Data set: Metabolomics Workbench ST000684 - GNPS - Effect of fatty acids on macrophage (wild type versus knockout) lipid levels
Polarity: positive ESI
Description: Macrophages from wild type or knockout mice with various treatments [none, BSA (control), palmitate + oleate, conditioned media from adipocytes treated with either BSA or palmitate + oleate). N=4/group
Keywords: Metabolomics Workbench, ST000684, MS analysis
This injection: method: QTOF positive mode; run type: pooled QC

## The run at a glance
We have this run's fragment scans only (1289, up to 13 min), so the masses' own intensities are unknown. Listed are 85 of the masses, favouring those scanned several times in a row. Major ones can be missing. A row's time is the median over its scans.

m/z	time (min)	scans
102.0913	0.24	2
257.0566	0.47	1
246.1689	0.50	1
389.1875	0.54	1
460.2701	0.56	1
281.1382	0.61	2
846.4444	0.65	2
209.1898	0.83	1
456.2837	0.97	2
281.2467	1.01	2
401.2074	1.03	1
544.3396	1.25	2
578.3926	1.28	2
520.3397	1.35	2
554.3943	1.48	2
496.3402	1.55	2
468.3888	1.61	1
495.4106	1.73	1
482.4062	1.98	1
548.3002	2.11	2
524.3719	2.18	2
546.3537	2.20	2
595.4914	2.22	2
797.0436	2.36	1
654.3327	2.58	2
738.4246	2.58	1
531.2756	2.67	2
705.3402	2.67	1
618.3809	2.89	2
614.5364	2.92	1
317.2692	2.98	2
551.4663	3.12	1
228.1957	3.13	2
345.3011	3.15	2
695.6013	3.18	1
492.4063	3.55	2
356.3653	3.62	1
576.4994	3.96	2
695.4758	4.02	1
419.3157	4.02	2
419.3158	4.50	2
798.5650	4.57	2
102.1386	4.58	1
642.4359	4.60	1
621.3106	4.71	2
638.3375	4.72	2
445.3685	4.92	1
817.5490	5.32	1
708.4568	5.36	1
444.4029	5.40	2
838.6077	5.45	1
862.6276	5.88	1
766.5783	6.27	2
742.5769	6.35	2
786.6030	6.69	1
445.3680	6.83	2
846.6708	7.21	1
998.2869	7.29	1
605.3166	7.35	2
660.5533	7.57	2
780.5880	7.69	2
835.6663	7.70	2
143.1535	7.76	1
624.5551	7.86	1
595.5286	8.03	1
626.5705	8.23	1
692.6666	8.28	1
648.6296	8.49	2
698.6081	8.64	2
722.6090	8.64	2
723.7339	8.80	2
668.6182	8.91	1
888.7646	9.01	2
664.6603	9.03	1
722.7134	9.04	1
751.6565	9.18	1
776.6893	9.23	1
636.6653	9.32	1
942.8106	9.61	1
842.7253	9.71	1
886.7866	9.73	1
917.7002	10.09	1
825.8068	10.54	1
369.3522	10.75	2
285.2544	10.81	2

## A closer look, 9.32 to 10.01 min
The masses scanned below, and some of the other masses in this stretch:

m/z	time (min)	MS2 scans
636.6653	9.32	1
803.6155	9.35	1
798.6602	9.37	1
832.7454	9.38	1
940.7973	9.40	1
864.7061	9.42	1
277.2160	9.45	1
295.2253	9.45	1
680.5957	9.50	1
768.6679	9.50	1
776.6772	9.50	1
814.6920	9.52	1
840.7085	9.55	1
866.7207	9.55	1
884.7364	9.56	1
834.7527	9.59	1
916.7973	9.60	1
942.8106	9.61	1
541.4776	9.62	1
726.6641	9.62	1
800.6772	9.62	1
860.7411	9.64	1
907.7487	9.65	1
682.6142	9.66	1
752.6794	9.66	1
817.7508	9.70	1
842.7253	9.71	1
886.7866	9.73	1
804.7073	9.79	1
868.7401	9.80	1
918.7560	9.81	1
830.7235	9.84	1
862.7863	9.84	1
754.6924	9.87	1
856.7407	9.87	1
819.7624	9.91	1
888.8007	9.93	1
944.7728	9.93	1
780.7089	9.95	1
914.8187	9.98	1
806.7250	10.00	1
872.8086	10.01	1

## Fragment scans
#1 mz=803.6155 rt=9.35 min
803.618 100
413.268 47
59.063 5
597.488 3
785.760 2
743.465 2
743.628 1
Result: Best ion formula, uncertain: C50H84NaO6+.

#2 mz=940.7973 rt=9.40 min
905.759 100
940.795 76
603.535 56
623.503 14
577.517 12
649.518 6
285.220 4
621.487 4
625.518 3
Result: Best ion formula, uncertain: C59H106NO7+.
Peak formulas, by exact mass: 285.220 C20H29O+; 577.517 C37H69O4+; 603.535 C39H71O4+; 623.503 C41H67O4+; 905.759 C59H101O6+ loss of H2O + NH3; 940.795 C59H106NO7+ (precursor)

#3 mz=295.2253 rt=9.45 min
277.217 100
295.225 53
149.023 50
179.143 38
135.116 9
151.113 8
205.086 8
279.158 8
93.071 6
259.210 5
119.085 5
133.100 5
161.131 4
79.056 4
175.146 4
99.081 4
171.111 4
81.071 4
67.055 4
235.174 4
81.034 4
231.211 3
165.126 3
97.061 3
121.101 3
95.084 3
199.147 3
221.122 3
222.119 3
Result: Ion C18H31O3+, likely [M+H]+ of C18H30O3; structure open.
Peak formulas, by exact mass: 119.085 C9H11+; 133.100 C10H13+; 135.116 C10H15+; 151.113 C10H15O+; 179.143 C12H19O+; 277.217 C18H29O2+ loss of H2O; 295.225 C18H31O3+ (precursor)

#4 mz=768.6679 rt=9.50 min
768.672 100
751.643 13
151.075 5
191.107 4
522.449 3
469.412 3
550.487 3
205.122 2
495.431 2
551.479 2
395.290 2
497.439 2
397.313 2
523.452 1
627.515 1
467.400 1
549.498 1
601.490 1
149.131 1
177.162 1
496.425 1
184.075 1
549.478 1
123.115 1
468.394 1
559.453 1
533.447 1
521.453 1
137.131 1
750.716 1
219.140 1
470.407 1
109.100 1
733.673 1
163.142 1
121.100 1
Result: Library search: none. No formula scored well. Mass differences fit NH3 to 751.643. Small ions: 109.100 C8H13+.

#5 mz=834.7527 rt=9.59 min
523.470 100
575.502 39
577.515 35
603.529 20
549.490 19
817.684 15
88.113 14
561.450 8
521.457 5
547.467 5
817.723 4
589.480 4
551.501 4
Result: Best ion formula, uncertain: C52H100NO6+.
Peak formulas, by exact mass: 521.457 C33H61O4+; 523.470 C33H63O4+; 549.490 C35H65O4+; 575.502 C37H67O4+; 577.515 C37H69O4+

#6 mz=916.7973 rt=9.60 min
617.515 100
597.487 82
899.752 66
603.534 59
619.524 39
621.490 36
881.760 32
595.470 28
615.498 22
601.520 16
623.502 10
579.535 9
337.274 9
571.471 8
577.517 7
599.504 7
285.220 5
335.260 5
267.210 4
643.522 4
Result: Ion C57H106NO7+, likely [M+NH4]+ of C57H102O7; structure open.

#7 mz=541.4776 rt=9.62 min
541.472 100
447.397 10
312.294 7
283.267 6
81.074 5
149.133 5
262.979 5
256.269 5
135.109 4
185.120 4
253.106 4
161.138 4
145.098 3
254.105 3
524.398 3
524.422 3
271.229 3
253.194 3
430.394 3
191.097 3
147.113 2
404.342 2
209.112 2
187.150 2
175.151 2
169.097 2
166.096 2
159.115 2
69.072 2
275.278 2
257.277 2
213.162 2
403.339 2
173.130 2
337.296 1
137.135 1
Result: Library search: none. No formula scored well. Small ions: 149.133 C11H17+.

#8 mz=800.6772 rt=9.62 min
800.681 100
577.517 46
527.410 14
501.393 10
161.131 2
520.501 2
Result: Best ion formula, uncertain: C50H90NO6+.
Peak formulas, by exact mass: 161.131 C12H17+; 501.393 C32H53O4+; 527.410 C34H55O4+; 577.517 C37H69O4+; 800.681 C50H90NO6+ (precursor)

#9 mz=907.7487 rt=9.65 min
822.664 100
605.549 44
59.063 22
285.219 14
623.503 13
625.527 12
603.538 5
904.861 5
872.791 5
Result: Best ion formula, uncertain: C57H99N2O6+. Another ion of the same compound would help confirm this.

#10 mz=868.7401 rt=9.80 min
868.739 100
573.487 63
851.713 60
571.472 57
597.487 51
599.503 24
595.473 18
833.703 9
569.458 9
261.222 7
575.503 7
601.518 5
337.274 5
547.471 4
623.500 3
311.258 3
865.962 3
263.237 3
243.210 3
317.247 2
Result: Lipid: TG 52:6 (C55H94O6, [M+NH4]+).
Peak formulas, by exact mass: 261.222 C18H29O+; 263.237 C18H31O+; 311.258 C19H35O3+; 337.274 C21H37O3+; 547.471 C35H63O4+; 569.458 C37H61O4+; 571.472 C37H63O4+; 573.487 C37H65O4+; 575.503 C37H67O4+; 595.473 C39H63O4+; 597.487 C39H65O4+; 599.503 C39H67O4+; 601.518 C39H69O4+; 623.500 C41H67O4+; 833.703 C55H93O5+ loss of H2O + NH3; 851.713 C55H95O6+ loss of NH3; 868.739 C55H98NO6+ (precursor)

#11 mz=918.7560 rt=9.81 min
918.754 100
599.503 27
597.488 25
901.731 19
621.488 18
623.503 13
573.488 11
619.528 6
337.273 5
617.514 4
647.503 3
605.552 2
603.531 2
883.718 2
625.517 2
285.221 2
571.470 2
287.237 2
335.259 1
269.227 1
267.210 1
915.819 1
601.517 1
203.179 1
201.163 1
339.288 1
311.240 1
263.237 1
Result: triacylglycerol; TG 56:9; C59H96O6; [M+NH4]+.
Peak formulas, by exact mass: 203.179 C15H23+; 267.210 C20H27+; 269.227 C20H29+; 285.221 C20H29O+; 287.237 C20H31O+; 335.259 C21H35O3+; 337.273 C21H37O3+; 571.470 C37H63O4+; 573.488 C37H65O4+; 597.488 C39H65O4+; 599.503 C39H67O4+; 601.517 C39H69O4+; 603.531 C39H71O4+; 617.514 C39H69O5+; 619.528 C39H71O5+; 621.488 C41H65O4+; 623.503 C41H67O4+; 625.517 C41H69O4+; 647.503 C43H67O4+; 883.718 C59H95O5+ loss of H2O + NH3; 901.731 C59H97O6+ loss of NH3; 918.754 C59H100NO6+ (precursor)

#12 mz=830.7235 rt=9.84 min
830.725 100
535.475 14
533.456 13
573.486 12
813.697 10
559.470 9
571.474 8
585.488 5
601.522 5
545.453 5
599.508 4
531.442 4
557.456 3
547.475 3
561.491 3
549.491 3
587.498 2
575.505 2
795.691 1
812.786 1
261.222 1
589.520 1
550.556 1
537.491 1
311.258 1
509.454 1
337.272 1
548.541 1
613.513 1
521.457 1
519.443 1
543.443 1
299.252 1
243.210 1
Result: Composition C52H96NO6+; not identified further. Class: Glycerolipids.
Peak formulas, by exact mass: 261.222 C18H29O+; 311.258 C19H35O3+; 337.272 C21H37O3+; 509.454 C32H61O4+; 521.457 C33H61O4+; 531.442 C34H59O4+; 533.456 C34H61O4+; 535.475 C34H63O4+; 545.453 C35H61O4+; 547.475 C35H63O4+; 548.541 C36H70NO2+; 550.556 C36H72NO2+; 557.456 C36H61O4+; 559.470 C36H63O4+; 561.491 C36H65O4+; 571.474 C37H63O4+; 573.486 C37H65O4+; 575.505 C37H67O4+; 585.488 C38H65O4+; 589.520 C38H69O4+; 601.522 C39H69O4+; 813.697 C52H93O6+ loss of NH3; 830.725 C52H96NO6+ (precursor)

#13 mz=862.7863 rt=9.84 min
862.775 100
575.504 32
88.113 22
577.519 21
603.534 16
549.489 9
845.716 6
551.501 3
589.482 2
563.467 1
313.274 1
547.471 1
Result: Composition C54H104NO6+; not identified further. Class: Glycerolipids.
Peak formulas, by exact mass: 549.489 C35H65O4+; 551.501 C35H67O4+; 563.467 C35H63O5+; 575.504 C37H67O4+; 577.519 C37H69O4+; 603.534 C39H71O4+

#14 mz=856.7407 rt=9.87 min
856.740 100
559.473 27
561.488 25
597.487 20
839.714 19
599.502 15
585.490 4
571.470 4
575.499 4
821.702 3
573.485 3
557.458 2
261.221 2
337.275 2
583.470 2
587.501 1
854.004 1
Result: Level 3: TG 51:5 | C54H94O6 | [M+NH4]+.
Peak formulas, by exact mass: 261.221 C18H29O+; 337.275 C21H37O3+; 557.458 C36H61O4+; 559.473 C36H63O4+; 561.488 C36H65O4+; 571.470 C37H63O4+; 573.485 C37H65O4+; 583.470 C38H63O4+; 585.490 C38H65O4+; 587.501 C38H67O4+; 597.487 C39H65O4+; 599.502 C39H67O4+; 821.702 C54H93O5+ loss of H2O + NH3; 839.714 C54H95O6+ loss of NH3; 856.740 C54H98NO6+ (precursor)

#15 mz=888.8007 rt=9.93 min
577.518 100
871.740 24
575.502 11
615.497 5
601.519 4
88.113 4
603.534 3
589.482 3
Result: Ion C56H106NO6+, likely [M+NH4]+ of C56H102O6; structure open.
Peak formulas, by exact mass: 575.502 C37H67O4+; 577.518 C37H69O4+

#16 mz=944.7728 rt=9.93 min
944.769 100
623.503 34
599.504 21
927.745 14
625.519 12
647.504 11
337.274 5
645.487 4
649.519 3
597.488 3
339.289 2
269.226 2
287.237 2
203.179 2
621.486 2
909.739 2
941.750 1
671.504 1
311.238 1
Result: [M+NH4]+ of TG 58:10, C61H98O6 (rule-based lipid annotation).
Peak formulas, by exact mass: 203.179 C15H23+; 269.226 C20H29+; 287.237 C20H31O+; 337.274 C21H37O3+; 339.289 C21H39O3+; 597.488 C39H65O4+; 599.504 C39H67O4+; 621.486 C41H65O4+; 623.503 C41H67O4+; 625.519 C41H69O4+; 645.487 C43H65O4+; 647.504 C43H67O4+; 649.519 C43H69O4+; 927.745 C61H99O6+ loss of NH3; 944.769 C61H102NO6+ (precursor)

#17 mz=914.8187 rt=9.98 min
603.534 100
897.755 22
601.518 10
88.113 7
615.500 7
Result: Ion C58H108NO6+, likely [M+NH4]+ of C58H104O6; structure open.
Peak formulas, by exact mass: 601.518 C39H69O4+; 603.534 C39H71O4+; 615.500 C39H67O5+

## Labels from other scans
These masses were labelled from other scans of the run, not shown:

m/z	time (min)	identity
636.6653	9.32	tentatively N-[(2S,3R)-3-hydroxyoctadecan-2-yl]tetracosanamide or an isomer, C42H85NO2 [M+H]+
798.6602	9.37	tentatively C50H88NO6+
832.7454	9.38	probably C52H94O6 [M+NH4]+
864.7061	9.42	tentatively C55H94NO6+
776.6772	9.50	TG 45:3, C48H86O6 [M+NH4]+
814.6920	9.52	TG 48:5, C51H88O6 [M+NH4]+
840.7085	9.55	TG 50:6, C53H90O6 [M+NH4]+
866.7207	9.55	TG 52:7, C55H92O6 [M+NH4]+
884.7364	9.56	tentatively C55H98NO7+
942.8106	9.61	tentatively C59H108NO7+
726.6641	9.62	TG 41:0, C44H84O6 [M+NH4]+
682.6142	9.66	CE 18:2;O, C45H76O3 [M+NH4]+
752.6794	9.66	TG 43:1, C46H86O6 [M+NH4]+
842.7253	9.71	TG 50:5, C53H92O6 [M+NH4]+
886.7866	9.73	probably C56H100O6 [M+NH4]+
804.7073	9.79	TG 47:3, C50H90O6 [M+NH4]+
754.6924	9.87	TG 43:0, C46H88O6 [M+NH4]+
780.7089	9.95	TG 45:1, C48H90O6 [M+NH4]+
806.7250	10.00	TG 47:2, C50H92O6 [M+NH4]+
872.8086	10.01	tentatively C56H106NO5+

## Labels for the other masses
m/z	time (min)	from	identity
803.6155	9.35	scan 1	tentatively C50H84NaO6+
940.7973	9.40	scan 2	tentatively C59H106NO7+
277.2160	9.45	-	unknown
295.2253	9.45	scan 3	probably C18H30O3 [M+H]+
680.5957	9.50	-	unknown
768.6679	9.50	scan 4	unknown
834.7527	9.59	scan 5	tentatively C52H100NO6+
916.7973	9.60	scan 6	probably C57H102O7 [M+NH4]+
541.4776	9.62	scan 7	unknown
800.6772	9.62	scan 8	tentatively C50H90NO6+
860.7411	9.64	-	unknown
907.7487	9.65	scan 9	tentatively C57H99N2O6+
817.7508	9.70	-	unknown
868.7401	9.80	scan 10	TG 52:6, C55H94O6 [M+NH4]+
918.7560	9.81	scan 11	TG 56:9, C59H96O6 [M+NH4]+
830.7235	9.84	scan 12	C52H96NO6+
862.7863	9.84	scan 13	C54H104NO6+
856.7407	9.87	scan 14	TG 51:5, C54H94O6 [M+NH4]+
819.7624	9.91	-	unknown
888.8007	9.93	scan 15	probably C56H102O6 [M+NH4]+
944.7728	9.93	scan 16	TG 58:10, C61H98O6 [M+NH4]+
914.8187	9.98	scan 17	probably C58H104O6 [M+NH4]+